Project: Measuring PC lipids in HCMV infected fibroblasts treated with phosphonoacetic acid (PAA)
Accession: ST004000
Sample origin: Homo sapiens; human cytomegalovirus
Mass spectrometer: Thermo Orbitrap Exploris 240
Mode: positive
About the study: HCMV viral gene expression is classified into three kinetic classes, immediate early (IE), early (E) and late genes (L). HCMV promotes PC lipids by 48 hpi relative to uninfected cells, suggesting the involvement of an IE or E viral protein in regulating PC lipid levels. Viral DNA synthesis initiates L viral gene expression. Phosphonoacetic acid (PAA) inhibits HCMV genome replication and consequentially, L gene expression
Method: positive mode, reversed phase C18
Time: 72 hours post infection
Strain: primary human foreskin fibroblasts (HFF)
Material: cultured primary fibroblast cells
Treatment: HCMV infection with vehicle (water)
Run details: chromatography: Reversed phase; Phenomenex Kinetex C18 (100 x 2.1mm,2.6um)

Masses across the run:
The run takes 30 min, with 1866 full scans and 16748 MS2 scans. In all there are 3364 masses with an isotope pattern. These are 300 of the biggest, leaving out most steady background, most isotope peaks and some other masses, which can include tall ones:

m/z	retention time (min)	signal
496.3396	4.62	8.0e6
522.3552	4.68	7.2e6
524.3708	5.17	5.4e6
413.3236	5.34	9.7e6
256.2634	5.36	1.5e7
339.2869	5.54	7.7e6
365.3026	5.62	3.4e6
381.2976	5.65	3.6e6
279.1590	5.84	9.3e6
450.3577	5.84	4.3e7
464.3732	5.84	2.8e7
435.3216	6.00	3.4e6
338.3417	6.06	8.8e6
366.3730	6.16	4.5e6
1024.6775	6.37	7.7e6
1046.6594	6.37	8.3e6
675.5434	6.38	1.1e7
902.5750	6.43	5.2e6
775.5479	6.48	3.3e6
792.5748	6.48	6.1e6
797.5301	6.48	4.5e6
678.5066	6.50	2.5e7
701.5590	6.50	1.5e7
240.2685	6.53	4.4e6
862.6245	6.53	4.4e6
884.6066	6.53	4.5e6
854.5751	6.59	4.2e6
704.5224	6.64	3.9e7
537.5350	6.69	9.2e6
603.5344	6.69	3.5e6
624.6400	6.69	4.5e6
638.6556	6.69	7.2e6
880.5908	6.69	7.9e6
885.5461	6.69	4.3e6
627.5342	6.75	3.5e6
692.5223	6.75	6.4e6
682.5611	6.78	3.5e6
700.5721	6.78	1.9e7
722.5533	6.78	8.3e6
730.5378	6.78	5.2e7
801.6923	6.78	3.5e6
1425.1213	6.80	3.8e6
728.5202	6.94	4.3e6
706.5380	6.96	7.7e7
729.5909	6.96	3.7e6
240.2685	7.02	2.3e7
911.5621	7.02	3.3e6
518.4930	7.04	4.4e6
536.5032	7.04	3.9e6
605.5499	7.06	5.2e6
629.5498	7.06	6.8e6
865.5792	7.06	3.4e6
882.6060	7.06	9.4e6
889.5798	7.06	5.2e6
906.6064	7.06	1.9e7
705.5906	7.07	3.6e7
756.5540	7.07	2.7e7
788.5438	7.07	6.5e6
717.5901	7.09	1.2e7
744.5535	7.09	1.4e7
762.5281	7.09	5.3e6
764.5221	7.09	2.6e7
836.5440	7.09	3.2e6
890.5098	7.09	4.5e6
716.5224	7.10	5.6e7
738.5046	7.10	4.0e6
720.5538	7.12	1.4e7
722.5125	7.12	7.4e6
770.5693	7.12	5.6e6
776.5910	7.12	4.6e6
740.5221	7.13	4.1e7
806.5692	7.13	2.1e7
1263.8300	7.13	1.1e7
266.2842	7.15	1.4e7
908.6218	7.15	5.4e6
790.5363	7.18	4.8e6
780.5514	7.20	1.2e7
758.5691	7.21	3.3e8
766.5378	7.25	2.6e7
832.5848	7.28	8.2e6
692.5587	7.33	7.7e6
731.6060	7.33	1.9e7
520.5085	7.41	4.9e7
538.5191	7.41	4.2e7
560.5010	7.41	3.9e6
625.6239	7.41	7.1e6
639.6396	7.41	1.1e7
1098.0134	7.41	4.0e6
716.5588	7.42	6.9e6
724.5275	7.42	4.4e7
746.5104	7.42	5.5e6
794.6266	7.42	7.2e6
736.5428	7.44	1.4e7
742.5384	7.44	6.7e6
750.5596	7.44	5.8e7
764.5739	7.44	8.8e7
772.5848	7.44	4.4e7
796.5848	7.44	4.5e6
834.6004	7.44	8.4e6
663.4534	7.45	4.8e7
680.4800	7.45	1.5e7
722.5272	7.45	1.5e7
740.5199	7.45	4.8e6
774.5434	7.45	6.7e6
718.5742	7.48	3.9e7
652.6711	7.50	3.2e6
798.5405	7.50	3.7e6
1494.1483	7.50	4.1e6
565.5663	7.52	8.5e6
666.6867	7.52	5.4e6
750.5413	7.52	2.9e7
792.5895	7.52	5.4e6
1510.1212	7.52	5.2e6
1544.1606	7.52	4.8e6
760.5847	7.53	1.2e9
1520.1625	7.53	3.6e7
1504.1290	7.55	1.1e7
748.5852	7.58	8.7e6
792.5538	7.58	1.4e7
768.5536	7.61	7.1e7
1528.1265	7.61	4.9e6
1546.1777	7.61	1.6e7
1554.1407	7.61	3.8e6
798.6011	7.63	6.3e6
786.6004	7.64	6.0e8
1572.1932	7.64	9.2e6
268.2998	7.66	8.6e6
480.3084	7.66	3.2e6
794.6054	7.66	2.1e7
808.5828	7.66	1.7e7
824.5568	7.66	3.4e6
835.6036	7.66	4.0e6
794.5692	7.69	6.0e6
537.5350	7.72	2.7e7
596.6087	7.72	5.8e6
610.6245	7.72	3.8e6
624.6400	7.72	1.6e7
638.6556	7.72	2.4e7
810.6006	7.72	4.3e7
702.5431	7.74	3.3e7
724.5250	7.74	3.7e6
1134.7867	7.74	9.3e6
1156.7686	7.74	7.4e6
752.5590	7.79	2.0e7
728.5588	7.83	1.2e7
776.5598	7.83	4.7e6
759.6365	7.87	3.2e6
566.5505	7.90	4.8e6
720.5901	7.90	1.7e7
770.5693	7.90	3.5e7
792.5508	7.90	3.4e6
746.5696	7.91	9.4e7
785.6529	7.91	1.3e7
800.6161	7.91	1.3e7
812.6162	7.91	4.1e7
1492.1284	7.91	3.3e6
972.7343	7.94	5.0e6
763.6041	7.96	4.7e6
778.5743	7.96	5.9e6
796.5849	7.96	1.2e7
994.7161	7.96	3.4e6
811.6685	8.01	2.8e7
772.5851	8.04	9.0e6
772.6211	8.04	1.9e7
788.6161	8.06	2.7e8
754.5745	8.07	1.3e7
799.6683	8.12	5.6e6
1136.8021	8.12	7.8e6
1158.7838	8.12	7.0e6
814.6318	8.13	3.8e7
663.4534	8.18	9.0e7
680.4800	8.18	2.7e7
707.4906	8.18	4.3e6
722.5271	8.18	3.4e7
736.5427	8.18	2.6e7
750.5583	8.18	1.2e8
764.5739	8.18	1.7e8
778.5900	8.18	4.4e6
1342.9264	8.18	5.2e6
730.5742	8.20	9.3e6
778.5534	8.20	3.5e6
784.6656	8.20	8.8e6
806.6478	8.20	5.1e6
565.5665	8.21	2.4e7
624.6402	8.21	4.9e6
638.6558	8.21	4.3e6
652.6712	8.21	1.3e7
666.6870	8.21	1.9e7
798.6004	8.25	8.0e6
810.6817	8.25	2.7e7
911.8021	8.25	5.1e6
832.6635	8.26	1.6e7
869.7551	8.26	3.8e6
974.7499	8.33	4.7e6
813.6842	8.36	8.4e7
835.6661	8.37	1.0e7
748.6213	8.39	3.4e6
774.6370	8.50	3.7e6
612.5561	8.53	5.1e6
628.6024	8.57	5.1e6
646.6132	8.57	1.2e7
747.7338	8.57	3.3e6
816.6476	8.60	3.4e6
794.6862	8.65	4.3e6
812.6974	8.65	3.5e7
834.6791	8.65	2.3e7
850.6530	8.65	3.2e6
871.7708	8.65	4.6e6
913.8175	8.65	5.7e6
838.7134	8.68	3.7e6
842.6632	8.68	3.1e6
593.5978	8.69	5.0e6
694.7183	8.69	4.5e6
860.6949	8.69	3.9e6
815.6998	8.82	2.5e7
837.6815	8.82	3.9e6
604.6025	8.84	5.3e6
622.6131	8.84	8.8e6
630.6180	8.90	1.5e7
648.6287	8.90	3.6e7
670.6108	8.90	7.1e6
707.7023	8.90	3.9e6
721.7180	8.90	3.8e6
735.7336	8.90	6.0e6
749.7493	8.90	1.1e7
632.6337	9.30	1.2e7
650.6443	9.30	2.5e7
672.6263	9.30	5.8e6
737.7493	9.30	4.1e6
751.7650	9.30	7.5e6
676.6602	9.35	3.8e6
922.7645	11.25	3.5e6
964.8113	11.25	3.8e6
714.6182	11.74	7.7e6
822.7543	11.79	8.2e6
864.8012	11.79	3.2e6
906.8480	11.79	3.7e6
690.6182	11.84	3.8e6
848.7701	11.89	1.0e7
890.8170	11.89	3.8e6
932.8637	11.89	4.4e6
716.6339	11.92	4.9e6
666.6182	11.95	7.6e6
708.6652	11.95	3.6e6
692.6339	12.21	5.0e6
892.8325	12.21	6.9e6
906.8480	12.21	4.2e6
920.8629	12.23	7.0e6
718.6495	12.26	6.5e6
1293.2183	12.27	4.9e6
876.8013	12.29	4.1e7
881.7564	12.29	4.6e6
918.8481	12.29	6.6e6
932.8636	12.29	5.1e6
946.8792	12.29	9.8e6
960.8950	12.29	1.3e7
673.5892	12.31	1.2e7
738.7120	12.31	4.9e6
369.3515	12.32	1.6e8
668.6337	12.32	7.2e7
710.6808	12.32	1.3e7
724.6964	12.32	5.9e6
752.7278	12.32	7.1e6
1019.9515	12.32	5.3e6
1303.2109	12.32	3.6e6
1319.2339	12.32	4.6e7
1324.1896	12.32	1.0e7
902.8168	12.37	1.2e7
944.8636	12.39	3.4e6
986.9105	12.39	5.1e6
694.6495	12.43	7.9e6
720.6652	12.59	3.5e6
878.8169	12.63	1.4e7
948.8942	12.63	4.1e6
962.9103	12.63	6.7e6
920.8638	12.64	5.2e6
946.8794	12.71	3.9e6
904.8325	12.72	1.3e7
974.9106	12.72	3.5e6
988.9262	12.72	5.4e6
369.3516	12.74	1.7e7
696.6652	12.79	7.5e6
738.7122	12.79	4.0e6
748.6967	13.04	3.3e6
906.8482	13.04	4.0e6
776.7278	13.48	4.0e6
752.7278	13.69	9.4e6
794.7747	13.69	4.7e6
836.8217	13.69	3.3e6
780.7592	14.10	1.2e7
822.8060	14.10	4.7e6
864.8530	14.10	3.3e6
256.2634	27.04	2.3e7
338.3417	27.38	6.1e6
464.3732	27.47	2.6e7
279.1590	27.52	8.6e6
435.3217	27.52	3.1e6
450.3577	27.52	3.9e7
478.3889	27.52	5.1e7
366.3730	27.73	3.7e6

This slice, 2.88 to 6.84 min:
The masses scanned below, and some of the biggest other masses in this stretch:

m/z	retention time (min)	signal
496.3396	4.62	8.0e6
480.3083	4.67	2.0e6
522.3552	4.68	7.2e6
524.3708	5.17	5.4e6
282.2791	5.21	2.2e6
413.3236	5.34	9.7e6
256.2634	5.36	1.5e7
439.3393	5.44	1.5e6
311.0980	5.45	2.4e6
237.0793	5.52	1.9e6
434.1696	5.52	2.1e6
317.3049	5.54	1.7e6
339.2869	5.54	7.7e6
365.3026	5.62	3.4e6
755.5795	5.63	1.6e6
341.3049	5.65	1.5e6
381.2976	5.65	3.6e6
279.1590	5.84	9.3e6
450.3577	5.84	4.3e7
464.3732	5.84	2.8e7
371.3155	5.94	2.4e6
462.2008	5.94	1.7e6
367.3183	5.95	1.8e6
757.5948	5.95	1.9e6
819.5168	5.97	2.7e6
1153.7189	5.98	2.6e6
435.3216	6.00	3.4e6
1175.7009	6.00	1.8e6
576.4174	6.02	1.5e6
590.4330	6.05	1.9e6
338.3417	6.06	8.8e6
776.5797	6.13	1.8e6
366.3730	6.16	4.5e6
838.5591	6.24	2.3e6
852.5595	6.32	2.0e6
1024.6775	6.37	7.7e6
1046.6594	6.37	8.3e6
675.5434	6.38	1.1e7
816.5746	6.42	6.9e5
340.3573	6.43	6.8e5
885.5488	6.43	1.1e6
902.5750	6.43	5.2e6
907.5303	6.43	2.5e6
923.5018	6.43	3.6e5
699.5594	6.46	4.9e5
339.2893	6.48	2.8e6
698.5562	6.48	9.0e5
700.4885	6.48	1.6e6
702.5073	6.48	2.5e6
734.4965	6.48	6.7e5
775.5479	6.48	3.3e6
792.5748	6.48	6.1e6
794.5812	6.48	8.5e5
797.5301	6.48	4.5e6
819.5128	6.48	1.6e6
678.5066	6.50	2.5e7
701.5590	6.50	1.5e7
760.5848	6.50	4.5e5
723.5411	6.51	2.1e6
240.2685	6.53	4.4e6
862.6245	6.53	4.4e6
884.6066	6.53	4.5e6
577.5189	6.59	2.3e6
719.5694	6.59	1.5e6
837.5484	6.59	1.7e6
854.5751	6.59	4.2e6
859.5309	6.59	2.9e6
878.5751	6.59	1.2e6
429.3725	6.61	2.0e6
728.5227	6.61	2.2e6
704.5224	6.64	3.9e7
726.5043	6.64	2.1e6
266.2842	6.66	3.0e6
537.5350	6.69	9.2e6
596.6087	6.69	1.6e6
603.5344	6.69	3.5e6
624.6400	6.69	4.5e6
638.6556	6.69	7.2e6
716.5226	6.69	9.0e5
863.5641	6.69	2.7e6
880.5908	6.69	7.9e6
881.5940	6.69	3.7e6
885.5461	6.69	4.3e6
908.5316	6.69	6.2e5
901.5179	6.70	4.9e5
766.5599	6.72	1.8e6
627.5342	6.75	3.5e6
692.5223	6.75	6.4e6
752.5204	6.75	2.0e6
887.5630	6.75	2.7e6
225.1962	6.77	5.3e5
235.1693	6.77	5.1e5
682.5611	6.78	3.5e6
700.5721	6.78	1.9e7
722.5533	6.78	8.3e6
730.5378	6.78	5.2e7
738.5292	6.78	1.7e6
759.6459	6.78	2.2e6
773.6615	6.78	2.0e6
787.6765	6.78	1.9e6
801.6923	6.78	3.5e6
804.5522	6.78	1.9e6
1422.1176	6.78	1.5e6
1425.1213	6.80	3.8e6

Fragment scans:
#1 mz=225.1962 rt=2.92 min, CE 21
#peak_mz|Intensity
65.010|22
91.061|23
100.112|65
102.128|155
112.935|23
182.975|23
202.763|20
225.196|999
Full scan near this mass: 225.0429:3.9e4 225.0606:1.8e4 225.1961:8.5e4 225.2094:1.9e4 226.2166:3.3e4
[M+H]+ of C13H24N2O; best candidate, uncertain: Dicyclohexylurea, O=C(NC1CCCCC1)NC1CCCCC1. (p = 0.56).
Assigned peaks: m/z 225.196 C13H25N2O+ (precursor) | m/z 102.128 C6H16N+ | m/z 100.112 C6H14N+
Structure candidates for C13H24N2O [M+H]+, most likely first: Dicyclohexylurea, O=C(NC1CCCCC1)NC1CCCCC1 0.56 | something else 0.44

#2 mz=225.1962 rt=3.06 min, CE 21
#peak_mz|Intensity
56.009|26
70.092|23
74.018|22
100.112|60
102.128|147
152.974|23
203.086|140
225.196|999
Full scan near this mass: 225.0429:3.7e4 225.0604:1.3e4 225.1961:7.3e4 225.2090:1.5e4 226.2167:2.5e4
Tentative composition C13H25N2O+.

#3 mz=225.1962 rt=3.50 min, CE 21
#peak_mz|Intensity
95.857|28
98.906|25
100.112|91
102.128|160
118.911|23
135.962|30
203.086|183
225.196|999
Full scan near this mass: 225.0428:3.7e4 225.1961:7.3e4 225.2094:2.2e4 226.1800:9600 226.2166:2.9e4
Tentative composition C13H25N2O+.

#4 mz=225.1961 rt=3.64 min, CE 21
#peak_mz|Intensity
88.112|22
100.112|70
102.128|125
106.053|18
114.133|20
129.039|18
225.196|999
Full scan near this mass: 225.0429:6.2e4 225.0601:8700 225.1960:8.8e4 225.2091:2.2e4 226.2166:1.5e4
Best structure, with high confidence: Dicyclohexylurea, O=C(NC1CCCCC1)NC1CCCCC1 (C13H24N2O, [M+H]+). (p = 0.90). Likely class: Organic carbonic acids and derivatives.
Assigned peaks: m/z 225.196 C13H25N2O+ (precursor) | m/z 102.128 C6H16N+ | m/z 100.112 C6H14N+ (piece *NC1CCCCC1) | m/z 88.112 C5H14N+
Structure candidates for C13H24N2O [M+H]+, most likely first: Dicyclohexylurea, O=C(NC1CCCCC1)NC1CCCCC1 0.90 | something else 0.10

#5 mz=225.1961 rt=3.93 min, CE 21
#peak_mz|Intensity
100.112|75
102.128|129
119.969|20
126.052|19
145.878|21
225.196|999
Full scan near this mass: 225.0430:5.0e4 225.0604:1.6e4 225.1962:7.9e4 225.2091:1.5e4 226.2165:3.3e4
C13H25N2O+; most likely C13H24N2O as [M+H]+. No structure assigned. (p = 0.78) The spectrum may be mixed.
Assigned peaks: m/z 225.196 C13H25N2O+ (precursor) | m/z 102.128 C6H16N+ | m/z 100.112 C6H14N+
Structure candidates for C13H24N2O [M+H]+, most likely first: Dicyclohexylurea, O=C(NC1CCCCC1)NC1CCCCC1 0.41 | something else 0.59

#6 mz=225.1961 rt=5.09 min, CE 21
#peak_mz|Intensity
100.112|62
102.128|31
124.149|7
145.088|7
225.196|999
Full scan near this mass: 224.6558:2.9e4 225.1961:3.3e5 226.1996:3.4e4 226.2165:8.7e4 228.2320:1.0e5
C13H25N2O+; most likely C13H24N2O as [M+H]+. No structure assigned. (p = 0.78).
Assigned peaks: m/z 225.196 C13H25N2O+ (precursor) | m/z 102.128 C6H16N+ | m/z 100.112 C6H14N+
Structure candidates for C13H24N2O [M+H]+, most likely first: Dicyclohexylurea, O=C(NC1CCCCC1)NC1CCCCC1 0.36 | something else 0.64

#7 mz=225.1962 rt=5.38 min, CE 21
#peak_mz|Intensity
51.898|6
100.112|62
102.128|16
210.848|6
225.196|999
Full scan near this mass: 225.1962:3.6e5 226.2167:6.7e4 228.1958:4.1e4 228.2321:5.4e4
C13H25N2O+; most likely C13H24N2O as [M+H]+. No structure assigned. (p = 0.82).
Assigned peaks: m/z 225.196 C13H25N2O+ (precursor) | m/z 102.128 C6H16N+ | m/z 100.112 C6H14N+
Structure candidates for C13H24N2O [M+H]+, most likely first: Dicyclohexylurea, O=C(NC1CCCCC1)NC1CCCCC1 0.36 | something else 0.64

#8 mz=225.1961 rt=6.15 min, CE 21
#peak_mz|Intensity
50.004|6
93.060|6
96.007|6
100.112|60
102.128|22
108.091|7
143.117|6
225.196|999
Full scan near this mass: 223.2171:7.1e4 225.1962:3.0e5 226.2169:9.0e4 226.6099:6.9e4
Likely Dicyclohexylurea, O=C(NC1CCCCC1)NC1CCCCC1 (C13H24N2O, [M+H]+). (p = 0.89). Likely class: Organic carbonic acids and derivatives.
Assigned peaks: m/z 225.196 C13H25N2O+ (precursor) | m/z 143.117 C7H15N2O+ (piece *NC(=O)NC1CCCCC1) | m/z 102.128 C6H16N+ | m/z 100.112 C6H14N+ (piece *NC1CCCCC1)
Structure candidates for C13H24N2O [M+H]+, most likely first: Dicyclohexylurea, O=C(NC1CCCCC1)NC1CCCCC1 0.89 | something else 0.11

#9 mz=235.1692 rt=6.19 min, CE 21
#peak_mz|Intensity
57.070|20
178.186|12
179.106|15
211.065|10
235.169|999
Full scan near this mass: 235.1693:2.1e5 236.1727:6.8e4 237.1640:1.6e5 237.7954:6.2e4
[M+H]+ of C15H22O2; a weak lead is 3,5-Ditert-butyl-4-hydroxybenzaldehyde, CC(C)(C)c1cc(C=O)cc(C(C)(C)C)c1O or something close to it. (p = 0.52).
Assigned peaks: m/z 235.169 C15H23O2+ (precursor) | m/z 179.106 C11H15O2+ loss of C4H8 | m/z 57.070 C4H9+
Structure candidates for C15H22O2 [M+H]+, most likely first: 3,5-Ditert-butyl-4-hydroxybenzaldehyde, CC(C)(C)c1cc(C=O)cc(C(C)(C)C)c1O 0.41 | 3,5-Di-tert-butylsalicylaldehyde, CC(C)(C)c1cc(C=O)c(O)c(C(C)(C)C)c1 0.09 | something else 0.50

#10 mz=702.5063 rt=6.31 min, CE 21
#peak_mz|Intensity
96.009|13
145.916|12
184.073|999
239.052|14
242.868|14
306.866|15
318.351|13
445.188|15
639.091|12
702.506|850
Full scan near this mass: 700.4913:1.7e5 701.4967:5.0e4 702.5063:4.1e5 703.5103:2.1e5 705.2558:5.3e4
Level 3: PC 30:2 | C38H72NO8P | [M+H]+. Only the total of carbons and double bonds is known.
Assigned peaks: m/z 702.506 C38H73NO8P+ (precursor) | m/z 184.073 C5H15NO4P+

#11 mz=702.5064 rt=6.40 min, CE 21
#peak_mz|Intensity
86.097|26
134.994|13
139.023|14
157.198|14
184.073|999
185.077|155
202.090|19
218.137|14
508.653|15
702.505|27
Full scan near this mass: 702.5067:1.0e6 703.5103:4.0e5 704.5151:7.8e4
phosphatidylcholine; PC 30:2; C38H72NO8P; [M+H]+. Only the total of carbons and double bonds is known.
Assigned peaks: m/z 702.505 C38H73NO8P+ (precursor) | m/z 184.073 C5H15NO4P+

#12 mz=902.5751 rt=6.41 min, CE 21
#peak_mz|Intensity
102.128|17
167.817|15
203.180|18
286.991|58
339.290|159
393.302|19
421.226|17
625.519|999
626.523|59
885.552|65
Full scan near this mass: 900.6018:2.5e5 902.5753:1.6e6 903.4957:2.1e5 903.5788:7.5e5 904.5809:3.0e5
[M+NH4]+ of PI 38:5, C47H81O13P (rule-based lipid annotation). Sum composition; the individual chains are not resolved.
Assigned peaks: m/z 625.519 C41H69O4+ | m/z 339.290 C21H39O3+

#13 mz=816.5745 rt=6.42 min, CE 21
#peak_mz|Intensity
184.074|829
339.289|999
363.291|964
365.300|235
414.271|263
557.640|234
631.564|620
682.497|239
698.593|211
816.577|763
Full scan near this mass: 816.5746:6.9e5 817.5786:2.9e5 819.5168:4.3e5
Fragments are those of a phosphatidylserine. Mass fits PS 38:2, C44H82NO10P, as [M+H]+. Sum composition; the individual chains are not resolved.
Assigned peaks: m/z 816.577 C44H83NO10P+ (precursor) | m/z 698.593 C41H80NO7+ | m/z 682.497 C42H69NO4P+ | m/z 631.564 C41H75O4+ | m/z 339.289 C21H39O3+

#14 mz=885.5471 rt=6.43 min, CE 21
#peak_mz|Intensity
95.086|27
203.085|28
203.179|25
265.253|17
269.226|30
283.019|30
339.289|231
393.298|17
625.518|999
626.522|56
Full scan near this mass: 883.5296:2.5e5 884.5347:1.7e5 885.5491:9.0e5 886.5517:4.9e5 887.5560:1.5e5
Appears at about the same time as scan 12, and the two masses fit one molecule, C47H81O13P, as [M+NH4]+ there and [M+H]+ here. That would make the ion C47H82O13P+.
Assigned peaks: m/z 339.289 C21H39O3+

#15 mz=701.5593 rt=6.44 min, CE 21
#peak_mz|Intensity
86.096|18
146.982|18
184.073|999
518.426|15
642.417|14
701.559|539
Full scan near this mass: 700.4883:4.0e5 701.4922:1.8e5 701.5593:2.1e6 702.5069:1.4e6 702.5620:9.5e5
Level 3: SM 34:2;O2 | C39H77N2O6P | [M+H]+. Only the total of carbons and double bonds is known.
Assigned peaks: m/z 701.559 C39H78N2O6P+ (precursor) | m/z 184.073 C5H15NO4P+

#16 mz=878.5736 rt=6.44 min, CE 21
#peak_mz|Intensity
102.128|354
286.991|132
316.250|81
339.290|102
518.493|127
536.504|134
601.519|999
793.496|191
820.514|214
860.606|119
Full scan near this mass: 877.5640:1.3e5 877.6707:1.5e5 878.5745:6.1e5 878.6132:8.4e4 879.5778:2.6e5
The ion is C45H85NO13P+. (p = 0.96). Likely class: Glycerophospholipids.
Assigned peaks: m/z 601.519 C39H69O4+ | m/z 536.504 C34H66NO3+ | m/z 518.493 C34H64NO2+ | m/z 339.290 C21H39O3+ | m/z 286.991 C9H5NO10+•

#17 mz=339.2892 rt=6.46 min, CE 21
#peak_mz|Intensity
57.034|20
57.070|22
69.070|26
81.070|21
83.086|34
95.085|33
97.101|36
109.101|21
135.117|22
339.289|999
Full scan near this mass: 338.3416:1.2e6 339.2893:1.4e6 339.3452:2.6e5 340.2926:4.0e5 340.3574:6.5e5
The ion is C21H39O3+. (p = 1.00). Likely class: Glycerolipids. Possibly formed in the source.
Assigned peaks: m/z 339.289 C21H39O3+ (precursor) | m/z 135.117 C10H15+ | m/z 109.101 C8H13+ | m/z 97.101 C7H13+ | m/z 95.085 C7H11+ | m/z 83.086 C6H11+ | m/z 81.070 C6H9+ | m/z 69.070 C5H9+ | m/z 57.070 C4H9+ | m/z 57.034 C3H5O+

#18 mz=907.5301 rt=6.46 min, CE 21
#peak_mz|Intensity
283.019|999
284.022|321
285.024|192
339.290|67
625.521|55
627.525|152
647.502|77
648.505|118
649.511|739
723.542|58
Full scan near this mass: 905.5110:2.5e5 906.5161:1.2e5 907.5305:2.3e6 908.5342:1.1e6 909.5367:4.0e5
Appears at about the same time as scan 12, and the two masses fit one molecule, C47H81O13P, as [M+NH4]+ there and [M+Na]+ here. So this ion is probably C47H81NaO13P+.
Assigned peaks: m/z 723.542 C42H75O9+ | m/z 339.290 C21H39O3+ | m/z 283.019 C6H13NaO9P+

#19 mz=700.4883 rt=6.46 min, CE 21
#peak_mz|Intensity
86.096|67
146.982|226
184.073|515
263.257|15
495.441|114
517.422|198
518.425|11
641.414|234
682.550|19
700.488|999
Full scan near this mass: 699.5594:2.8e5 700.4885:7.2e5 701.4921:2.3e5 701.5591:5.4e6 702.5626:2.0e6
The ion is C36H72NNaO8P+. (p = 0.98). Likely class: Glycerophospholipids.
Assigned peaks: m/z 700.488 C36H72NNaO8P+ (precursor) | m/z 641.414 C33H63NaO8P+ loss of C3H9N | m/z 517.422 C31H58NaO4+ | m/z 495.441 C31H59O4+ | m/z 146.982 C2H5NaO4P+ | m/z 86.096 C5H12N+

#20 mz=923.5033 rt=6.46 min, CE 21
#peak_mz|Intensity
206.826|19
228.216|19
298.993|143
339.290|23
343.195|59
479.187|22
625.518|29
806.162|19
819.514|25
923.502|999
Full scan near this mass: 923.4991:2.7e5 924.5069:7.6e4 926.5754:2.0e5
Elutes with scan 12, and the two masses fit one molecule, C47H81O13P, as [M+NH4]+ there and [M+K]+ here. [M+K]+ of PI 38:5, C47H81O13P. This ion alone may not settle the call. (p = 0.91).
Assigned peaks: m/z 923.502 C47H81KO13P+ (precursor) | m/z 339.290 C21H39O3+ | m/z 298.993 C6H13KO9P+

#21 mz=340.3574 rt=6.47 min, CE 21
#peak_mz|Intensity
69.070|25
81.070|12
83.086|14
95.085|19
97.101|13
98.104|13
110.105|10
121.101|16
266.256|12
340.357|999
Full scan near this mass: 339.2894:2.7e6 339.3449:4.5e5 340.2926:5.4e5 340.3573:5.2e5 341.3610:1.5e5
Tentative composition C22H46NO+. (p = 0.61) The spectrum may be mixed.
Assigned peaks: m/z 340.357 C22H46NO+ (precursor) | m/z 121.101 C9H13+ | m/z 97.101 C7H13+ | m/z 95.085 C7H11+ | m/z 83.086 C6H11+ | m/z 81.070 C6H9+ | m/z 69.070 C5H9+

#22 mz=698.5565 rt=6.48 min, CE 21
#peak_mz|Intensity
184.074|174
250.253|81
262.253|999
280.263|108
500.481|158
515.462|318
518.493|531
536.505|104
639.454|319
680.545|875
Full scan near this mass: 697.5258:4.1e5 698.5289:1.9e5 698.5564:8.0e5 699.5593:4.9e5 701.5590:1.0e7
Tentatively the lipid HexCer 34:2;O2 (C40H75NO8, [M+H]+). (p = 0.50).
Assigned peaks: m/z 680.545 C40H74NO7+ loss of H2O | m/z 536.505 C34H66NO3+ | m/z 518.493 C34H64NO2+ | m/z 500.481 C34H62NO+ | m/z 280.263 C18H34NO+ | m/z 262.253 C18H32N+ | m/z 250.253 C17H32N+

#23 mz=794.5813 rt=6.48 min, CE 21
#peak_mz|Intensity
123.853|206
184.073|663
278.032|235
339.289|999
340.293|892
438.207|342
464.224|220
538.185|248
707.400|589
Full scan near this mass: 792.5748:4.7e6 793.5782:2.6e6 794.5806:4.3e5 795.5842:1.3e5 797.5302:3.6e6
Tentative composition C42H83NO10P+. The selected precursor is its M+2 isotope peak.

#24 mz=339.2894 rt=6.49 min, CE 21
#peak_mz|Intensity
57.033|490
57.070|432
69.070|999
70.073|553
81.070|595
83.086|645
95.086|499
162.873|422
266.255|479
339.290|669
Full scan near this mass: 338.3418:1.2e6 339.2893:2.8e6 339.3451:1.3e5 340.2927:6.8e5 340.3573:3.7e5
The ion is C21H39O3+. Possibly formed in the source. (p = 0.99).
Assigned peaks: m/z 339.290 C21H39O3+ (precursor) | m/z 95.086 C7H11+ | m/z 83.086 C6H11+ | m/z 81.070 C6H9+ | m/z 69.070 C5H9+ | m/z 57.070 C4H9+ | m/z 57.033 C3H5O+

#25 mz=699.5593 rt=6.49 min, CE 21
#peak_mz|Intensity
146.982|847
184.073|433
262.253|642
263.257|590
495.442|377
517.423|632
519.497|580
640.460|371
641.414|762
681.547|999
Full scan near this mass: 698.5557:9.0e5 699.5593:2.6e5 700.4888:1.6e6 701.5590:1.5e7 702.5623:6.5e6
Mass differences fit H2O to 681.547, C6H12O6 to 519.497.

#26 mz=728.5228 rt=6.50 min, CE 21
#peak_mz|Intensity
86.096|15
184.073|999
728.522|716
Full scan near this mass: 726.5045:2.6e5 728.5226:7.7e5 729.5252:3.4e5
[M+H]+ of PC 32:3, C40H74NO8P. (p = 0.97).
Assigned peaks: m/z 728.522 C40H75NO8P+ (precursor) | m/z 184.073 C5H15NO4P+

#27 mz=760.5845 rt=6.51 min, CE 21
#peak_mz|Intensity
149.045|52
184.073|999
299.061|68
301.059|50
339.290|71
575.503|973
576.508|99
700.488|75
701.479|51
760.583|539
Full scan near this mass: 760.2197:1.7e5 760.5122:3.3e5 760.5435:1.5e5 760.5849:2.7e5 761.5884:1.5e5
C42H83NO8P+; most likely C42H82NO8P as [M+H]+. No structure assigned. (p = 0.82) Likely class: Glycerophospholipids. The spectrum may be mixed.
Assigned peaks: m/z 760.583 C42H83NO8P+ (precursor) | m/z 575.503 C37H67O4+ | m/z 339.290 C21H39O3+ | m/z 184.073 C5H15NO4P+ | m/z 149.045 C5H9O5+

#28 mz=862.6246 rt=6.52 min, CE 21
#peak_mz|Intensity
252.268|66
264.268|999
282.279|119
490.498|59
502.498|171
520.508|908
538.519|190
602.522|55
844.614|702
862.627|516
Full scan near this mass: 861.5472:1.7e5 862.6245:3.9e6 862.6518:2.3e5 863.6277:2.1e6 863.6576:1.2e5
The ion is C46H88NO13+. (p = 1.00). Likely class: Sphingolipids.
Assigned peaks: m/z 862.627 C46H88NO13+ (precursor) | m/z 844.614 C46H86NO12+ loss of H2O | m/z 538.519 C34H68NO3+ | m/z 520.508 C34H66NO2+ | m/z 502.498 C34H64NO+ | m/z 490.498 C33H64NO+ | m/z 282.279 C18H36NO+ | m/z 264.268 C18H34N+ | m/z 252.268 C17H34N+

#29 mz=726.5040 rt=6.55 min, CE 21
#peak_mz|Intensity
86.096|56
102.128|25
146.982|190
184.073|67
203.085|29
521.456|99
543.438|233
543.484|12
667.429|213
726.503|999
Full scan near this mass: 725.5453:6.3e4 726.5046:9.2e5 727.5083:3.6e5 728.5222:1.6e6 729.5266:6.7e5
The ion is C38H74NNaO8P+. (p = 0.98). Likely class: Glycerophospholipids.
Assigned peaks: m/z 726.503 C38H74NNaO8P+ (precursor) | m/z 667.429 C35H65NaO8P+ loss of C3H9N | m/z 543.438 C33H60NaO4+ | m/z 521.456 C33H61O4+ | m/z 203.085 C16H11+ | m/z 146.982 C2H5NaO4P+ | m/z 102.128 C6H16N+ | m/z 86.096 C5H12N+

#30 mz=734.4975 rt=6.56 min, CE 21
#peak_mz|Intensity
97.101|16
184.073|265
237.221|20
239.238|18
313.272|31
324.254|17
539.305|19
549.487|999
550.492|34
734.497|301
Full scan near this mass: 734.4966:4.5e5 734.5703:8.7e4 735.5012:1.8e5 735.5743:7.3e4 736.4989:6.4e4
Lipid: PS 32:1 (C38H72NO10P, [M+H]+).
Assigned peaks: m/z 734.497 C38H73NO10P+ (precursor) | m/z 549.487 C35H65O4+

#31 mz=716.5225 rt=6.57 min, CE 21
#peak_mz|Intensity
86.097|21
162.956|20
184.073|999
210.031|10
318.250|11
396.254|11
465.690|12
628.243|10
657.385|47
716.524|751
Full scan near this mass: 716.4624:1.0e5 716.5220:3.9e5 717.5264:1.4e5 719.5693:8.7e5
The ion is C39H75NO8P+. (p = 0.96).
Assigned peaks: m/z 716.524 C39H75NO8P+ (precursor) | m/z 184.073 C5H15NO4P+

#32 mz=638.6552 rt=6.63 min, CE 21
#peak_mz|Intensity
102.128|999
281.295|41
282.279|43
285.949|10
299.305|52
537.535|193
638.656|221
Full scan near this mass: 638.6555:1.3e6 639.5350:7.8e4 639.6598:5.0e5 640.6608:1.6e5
Candidate ion formulas, none certain: C40H84N3O2+ 0.68. Assuming C40H84N3O2+: assigned ions: 537.535 C34H69N2O2+, 299.305 C18H39N2O+, 282.279 C18H36NO+, 281.295 C18H37N2+, 102.128 C6H16N+.

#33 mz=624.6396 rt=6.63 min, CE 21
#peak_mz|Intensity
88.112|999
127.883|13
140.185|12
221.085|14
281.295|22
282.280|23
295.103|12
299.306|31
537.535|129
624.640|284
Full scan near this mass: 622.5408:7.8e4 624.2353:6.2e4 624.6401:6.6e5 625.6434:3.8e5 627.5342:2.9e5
Candidate ion formulas, none certain: C39H82N3O2+ 0.48.

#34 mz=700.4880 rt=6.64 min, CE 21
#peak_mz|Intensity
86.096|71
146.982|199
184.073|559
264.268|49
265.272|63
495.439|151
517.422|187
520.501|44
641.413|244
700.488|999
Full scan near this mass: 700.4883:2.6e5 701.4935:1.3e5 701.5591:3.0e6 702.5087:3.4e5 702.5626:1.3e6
The ion is C36H72NNaO8P+. (p = 0.99). Likely class: Glycerophospholipids.
Assigned peaks: m/z 700.488 C36H72NNaO8P+ (precursor) | m/z 641.413 C33H63NaO8P+ loss of C3H9N | m/z 517.422 C31H58NaO4+ | m/z 264.268 C18H34N+ | m/z 146.982 C2H5NaO4P+ | m/z 86.096 C5H12N+

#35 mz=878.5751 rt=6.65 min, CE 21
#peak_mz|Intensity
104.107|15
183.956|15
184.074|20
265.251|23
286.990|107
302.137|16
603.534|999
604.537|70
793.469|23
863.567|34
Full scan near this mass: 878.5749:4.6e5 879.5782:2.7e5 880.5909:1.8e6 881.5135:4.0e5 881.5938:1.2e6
Probably PI 36:3, C45H81O13P, as [M+NH4]+. (p = 0.74).
Assigned peaks: m/z 603.534 C39H71O4+ | m/z 286.990 C9H5NO10+•

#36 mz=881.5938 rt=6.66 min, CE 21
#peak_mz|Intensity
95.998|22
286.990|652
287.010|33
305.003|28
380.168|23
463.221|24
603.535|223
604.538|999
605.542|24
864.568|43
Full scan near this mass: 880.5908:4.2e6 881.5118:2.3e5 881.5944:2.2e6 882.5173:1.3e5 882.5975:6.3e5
Tentative composition C45H87NO13P+. The selected precursor is its M+1 isotope peak.

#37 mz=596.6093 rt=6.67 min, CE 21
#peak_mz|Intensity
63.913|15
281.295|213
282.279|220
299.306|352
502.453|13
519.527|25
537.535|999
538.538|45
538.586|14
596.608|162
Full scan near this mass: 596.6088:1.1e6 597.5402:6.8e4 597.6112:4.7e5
Mass differences fit C3H9N to 537.535. Candidate ion formulas, none certain: C37H78N3O2+ 0.25.

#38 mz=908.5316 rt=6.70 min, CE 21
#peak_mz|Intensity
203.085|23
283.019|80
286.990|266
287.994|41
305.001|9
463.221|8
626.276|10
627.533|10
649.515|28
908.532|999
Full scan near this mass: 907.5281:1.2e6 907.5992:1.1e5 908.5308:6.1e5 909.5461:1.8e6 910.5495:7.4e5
Tentative composition C47H81NaO13P+. The selected precursor is its M+1 isotope peak.

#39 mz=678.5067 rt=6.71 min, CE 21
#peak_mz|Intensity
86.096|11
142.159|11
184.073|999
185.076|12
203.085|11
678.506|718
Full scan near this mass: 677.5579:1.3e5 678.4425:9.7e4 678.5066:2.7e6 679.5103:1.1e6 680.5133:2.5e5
phosphatidylcholine; PC 28:0; C36H72NO8P; [M+H]+. Sum composition; the individual chains are not resolved.
Assigned peaks: m/z 678.506 C36H73NO8P+ (precursor) | m/z 184.073 C5H15NO4P+

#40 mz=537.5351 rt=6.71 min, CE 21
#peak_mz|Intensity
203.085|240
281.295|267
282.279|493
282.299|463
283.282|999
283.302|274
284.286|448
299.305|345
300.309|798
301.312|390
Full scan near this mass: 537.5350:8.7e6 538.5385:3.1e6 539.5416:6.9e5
Tentative composition C34H69N2O2+. Some main peaks are unassigned, so the spectrum may be mixed.

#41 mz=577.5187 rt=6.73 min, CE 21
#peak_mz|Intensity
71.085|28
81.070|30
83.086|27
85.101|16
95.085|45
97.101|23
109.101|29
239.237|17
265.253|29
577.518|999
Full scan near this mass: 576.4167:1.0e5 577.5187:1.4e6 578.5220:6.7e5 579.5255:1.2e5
The ion is C37H69O4+. (p = 1.00). Likely class: Glycerolipids.
Assigned peaks: m/z 577.518 C37H69O4+ (precursor) | m/z 265.253 C18H33O+ | m/z 239.237 C16H31O+ | m/z 109.101 C8H13+ | m/z 97.101 C7H13+ | m/z 95.085 C7H11+ | m/z 85.101 C6H13+ | m/z 83.086 C6H11+ | m/z 81.070 C6H9+ | m/z 71.085 C5H11+

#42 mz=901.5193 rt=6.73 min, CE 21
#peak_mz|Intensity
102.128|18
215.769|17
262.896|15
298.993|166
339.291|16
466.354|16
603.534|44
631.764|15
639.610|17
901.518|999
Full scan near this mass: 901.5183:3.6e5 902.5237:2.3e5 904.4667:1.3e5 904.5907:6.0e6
Tentatively the lipid PI 36:2 (C45H83O13P, [M+K]+). This ion alone may not settle the call. (p = 0.63).
Assigned peaks: m/z 901.518 C45H83KO13P+ (precursor) | m/z 603.534 C39H71O4+ | m/z 298.993 C6H13KO9P+

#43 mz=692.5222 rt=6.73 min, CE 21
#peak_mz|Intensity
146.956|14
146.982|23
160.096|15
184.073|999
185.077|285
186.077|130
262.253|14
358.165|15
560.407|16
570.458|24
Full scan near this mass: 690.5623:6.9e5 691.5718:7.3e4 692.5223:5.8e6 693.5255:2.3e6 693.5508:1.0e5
C37H75NO8P+; most likely C37H74NO8P as [M+H]+. No structure assigned. (p = 0.99). Likely class: Glycerophospholipids.
Assigned peaks: m/z 184.073 C5H15NO4P+

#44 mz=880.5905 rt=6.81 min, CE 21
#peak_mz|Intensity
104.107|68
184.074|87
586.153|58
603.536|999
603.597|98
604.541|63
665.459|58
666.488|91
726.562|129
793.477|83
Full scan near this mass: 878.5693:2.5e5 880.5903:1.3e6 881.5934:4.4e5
Appears at about the same time as scan 42, and the two masses fit one molecule, C45H83O13P, as [M+K]+ there and [M+NH4]+ here. Level 3: PI 36:2 | C45H83O13P | [M+NH4]+.
Assigned peaks: m/z 726.562 C38H81NO9P+ | m/z 603.536 C39H71O4+

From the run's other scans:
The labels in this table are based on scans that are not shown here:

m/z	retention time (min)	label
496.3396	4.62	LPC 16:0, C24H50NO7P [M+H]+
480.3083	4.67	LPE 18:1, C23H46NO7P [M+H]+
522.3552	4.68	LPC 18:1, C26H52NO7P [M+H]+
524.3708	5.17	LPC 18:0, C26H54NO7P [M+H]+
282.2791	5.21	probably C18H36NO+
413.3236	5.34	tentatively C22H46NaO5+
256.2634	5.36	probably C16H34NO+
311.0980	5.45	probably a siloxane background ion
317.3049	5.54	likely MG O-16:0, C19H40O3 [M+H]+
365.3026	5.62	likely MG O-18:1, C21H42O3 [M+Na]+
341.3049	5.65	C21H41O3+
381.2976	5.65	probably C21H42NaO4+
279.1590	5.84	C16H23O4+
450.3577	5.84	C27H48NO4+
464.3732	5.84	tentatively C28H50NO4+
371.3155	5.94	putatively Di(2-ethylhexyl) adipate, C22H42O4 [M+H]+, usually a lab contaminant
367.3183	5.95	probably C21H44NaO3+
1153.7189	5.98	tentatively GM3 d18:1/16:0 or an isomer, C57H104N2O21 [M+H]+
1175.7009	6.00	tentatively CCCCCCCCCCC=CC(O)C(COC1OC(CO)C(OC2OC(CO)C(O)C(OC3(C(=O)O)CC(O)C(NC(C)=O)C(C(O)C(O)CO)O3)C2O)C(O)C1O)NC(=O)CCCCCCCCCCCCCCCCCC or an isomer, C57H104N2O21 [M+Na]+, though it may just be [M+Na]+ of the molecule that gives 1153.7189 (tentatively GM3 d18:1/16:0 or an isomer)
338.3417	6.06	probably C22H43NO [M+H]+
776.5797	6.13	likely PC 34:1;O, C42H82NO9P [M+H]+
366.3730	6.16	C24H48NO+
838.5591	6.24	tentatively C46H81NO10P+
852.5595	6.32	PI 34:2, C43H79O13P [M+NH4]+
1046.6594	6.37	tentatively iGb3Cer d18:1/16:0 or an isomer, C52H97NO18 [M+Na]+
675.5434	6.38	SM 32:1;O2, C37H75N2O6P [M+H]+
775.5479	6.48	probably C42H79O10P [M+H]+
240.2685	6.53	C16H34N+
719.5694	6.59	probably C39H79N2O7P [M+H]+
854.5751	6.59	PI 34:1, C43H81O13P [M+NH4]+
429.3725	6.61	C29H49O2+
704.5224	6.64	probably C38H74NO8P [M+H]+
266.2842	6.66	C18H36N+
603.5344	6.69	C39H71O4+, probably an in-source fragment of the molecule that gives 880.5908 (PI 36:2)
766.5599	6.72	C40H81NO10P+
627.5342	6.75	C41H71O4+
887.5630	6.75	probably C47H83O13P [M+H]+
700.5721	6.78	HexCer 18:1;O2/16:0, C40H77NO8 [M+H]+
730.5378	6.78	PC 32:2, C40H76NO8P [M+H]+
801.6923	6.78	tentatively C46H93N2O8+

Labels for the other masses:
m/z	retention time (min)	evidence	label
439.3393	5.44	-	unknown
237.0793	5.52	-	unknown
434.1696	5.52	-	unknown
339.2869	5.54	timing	probably [M+Na]+ of the molecule that gives 317.3049 (likely MG O-16:0)
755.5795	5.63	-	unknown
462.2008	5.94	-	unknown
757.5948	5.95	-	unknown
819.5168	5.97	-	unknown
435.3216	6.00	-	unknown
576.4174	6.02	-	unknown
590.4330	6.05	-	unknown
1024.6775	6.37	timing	probably [M+H]+ of the molecule that gives 1046.6594 (tentatively iGb3Cer d18:1/16:0 or an isomer)
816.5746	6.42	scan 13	PS 38:2, C44H82NO10P [M+H]+
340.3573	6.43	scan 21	tentatively C22H46NO+ (the spectrum may be mixed)
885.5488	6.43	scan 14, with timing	probably [M+H]+ of the molecule that gives 902.5750 (PI 38:5)
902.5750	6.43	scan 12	PI 38:5, C47H81O13P [M+NH4]+
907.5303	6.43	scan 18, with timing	probably [M+Na]+ of the molecule that gives 902.5750 (PI 38:5)
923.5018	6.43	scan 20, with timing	probably [M+K]+ of the molecule that gives 902.5750 (PI 38:5)
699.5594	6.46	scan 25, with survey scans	probably an isotope peak of 698.5562
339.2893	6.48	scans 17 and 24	C21H39O3+
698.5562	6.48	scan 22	tentatively HexCer 34:2;O2, C40H75NO8 [M+H]+
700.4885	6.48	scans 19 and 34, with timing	probably [M+Na]+ of the molecule that gives 678.5066 (PC 28:0)
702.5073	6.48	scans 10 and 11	PC 30:2, C38H72NO8P [M+H]+
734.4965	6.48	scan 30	PS 32:1, C38H72NO10P [M+H]+
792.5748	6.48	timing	probably [M+NH4]+ of the molecule that gives 775.5479 (C42H79O10P)
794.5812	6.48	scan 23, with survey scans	probably an isotope peak of 792.5748
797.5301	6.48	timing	probably [M+Na]+ of the molecule that gives 775.5479 (C42H79O10P)
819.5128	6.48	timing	probably [M+2Na-H]+ of the molecule that gives 775.5479 (C42H79O10P)
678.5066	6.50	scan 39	PC 28:0, C36H72NO8P [M+H]+
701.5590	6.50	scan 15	SM 34:2;O2, C39H77N2O6P [M+H]+
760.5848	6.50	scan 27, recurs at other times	probably C42H82NO8P [M+H]+ (the spectrum may be mixed) (perhaps background, or a peak's tail)
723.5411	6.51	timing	probably [M+Na]+ of the molecule that gives 701.5590 (SM 34:2;O2)
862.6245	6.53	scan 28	C46H88NO13+
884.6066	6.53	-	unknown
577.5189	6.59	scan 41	C37H69O4+
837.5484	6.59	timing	probably [M+H]+ of the molecule that gives 854.5751 (PI 34:1)
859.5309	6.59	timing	probably [M+Na]+ of the molecule that gives 854.5751 (PI 34:1)
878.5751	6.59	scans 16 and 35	likely PI 36:3, C45H81O13P [M+NH4]+
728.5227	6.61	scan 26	PC 32:3, C40H74NO8P [M+H]+
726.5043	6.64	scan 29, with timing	probably [M+Na]+ of the molecule that gives 704.5224 (C38H74NO8P)
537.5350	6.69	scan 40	tentatively C34H69N2O2+ (the spectrum may be mixed)
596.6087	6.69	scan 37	unknown
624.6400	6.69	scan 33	unknown
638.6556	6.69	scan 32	unknown
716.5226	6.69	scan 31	C39H75NO8P+
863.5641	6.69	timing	probably [M+H]+ of the molecule that gives 880.5908 (PI 36:2)
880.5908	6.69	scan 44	PI 36:2, C45H83O13P [M+NH4]+
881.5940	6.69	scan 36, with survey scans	probably an isotope peak of 880.5908
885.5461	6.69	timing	probably [M+Na]+ of the molecule that gives 880.5908 (PI 36:2)
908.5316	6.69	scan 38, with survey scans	probably an isotope peak of 907.5280
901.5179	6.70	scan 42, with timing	probably [M+K]+ of the molecule that gives 880.5908 (PI 36:2)
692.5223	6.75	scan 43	probably C37H74NO8P [M+H]+
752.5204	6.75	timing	probably [M+Na]+ of the molecule that gives 730.5378 (PC 32:2)
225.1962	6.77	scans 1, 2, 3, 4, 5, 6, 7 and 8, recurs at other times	Dicyclohexylurea, C13H24N2O [M+H]+, usually a lab contaminant (perhaps background, or a peak's tail)
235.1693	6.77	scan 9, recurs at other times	tentatively 3,5-Ditert-butyl-4-hydroxybenzaldehyde or an isomer, C15H22O2 [M+H]+, usually a lab contaminant (perhaps background, or a peak's tail)
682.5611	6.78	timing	probably [M+H-H2O]+ of the molecule that gives 700.5721 (HexCer 18:1;O2/16:0)
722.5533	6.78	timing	probably [M+Na]+ of the molecule that gives 700.5721 (HexCer 18:1;O2/16:0)
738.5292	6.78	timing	probably [M+K]+ of the molecule that gives 700.5721 (HexCer 18:1;O2/16:0)
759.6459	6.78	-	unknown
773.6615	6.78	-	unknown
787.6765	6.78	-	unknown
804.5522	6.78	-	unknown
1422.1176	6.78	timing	probably [2M+Na]+ of the molecule that gives 700.5721 (HexCer 18:1;O2/16:0)
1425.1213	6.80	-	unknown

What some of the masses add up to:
- At 5.54 min, 2 masses probably come from one molecule, likely MG O-16:0 (C19H40O3): 317.3049 [M+H]+ and 339.2869 [M+Na]+.
- At 6.37 min, 2 masses probably come from one molecule, tentatively iGb3Cer d18:1/16:0 or an isomer (C52H97NO18): 1046.6594 [M+Na]+ and 1024.6775 [M+H]+.
- At 6.43 min, 4 masses probably come from one molecule, PI 38:5 (C47H81O13P): 902.5750 [M+NH4]+, 885.5488 [M+H]+, 907.5303 [M+Na]+ and 923.5018 [M+K]+.
- At 6.48 min, 4 masses probably come from one molecule, C42H79O10P: 775.5479 [M+H]+, 797.5301 [M+Na]+, 792.5748 [M+NH4]+ and 819.5128 [M+2Na-H]+.
- At 6.50 min, 2 masses probably come from one molecule, PC 28:0 (C36H72NO8P): 678.5066 [M+H]+ and 700.4885 [M+Na]+.
- At 6.50 min, 2 masses probably come from one molecule, SM 34:2;O2 (C39H77N2O6P): 701.5590 [M+H]+ and 723.5411 [M+Na]+.
- At 6.59 min, 3 masses probably come from one molecule, PI 34:1 (C43H81O13P): 854.5751 [M+NH4]+, 837.5484 [M+H]+ and 859.5309 [M+Na]+.
- At 6.64 min, 2 masses probably come from one molecule, C38H74NO8P: 704.5224 [M+H]+ and 726.5043 [M+Na]+.
- At 6.69 min, 5 masses probably come from one molecule, PI 36:2 (C45H83O13P): 880.5908 [M+NH4]+, 863.5641 [M+H]+, 885.5461 [M+Na]+, 901.5179 [M+K]+ and 603.5344 fragment.
- At 6.78 min, 2 masses probably come from one molecule, PC 32:2 (C40H76NO8P): 730.5378 [M+H]+ and 752.5204 [M+Na]+.
- At 6.78 min, 5 masses probably come from one molecule, HexCer 18:1;O2/16:0 (C40H77NO8): 700.5721 [M+H]+, 722.5533 [M+Na]+, 738.5292 [M+K]+, 682.5611 [M+H-H2O]+ and 1422.1176 [2M+Na]+.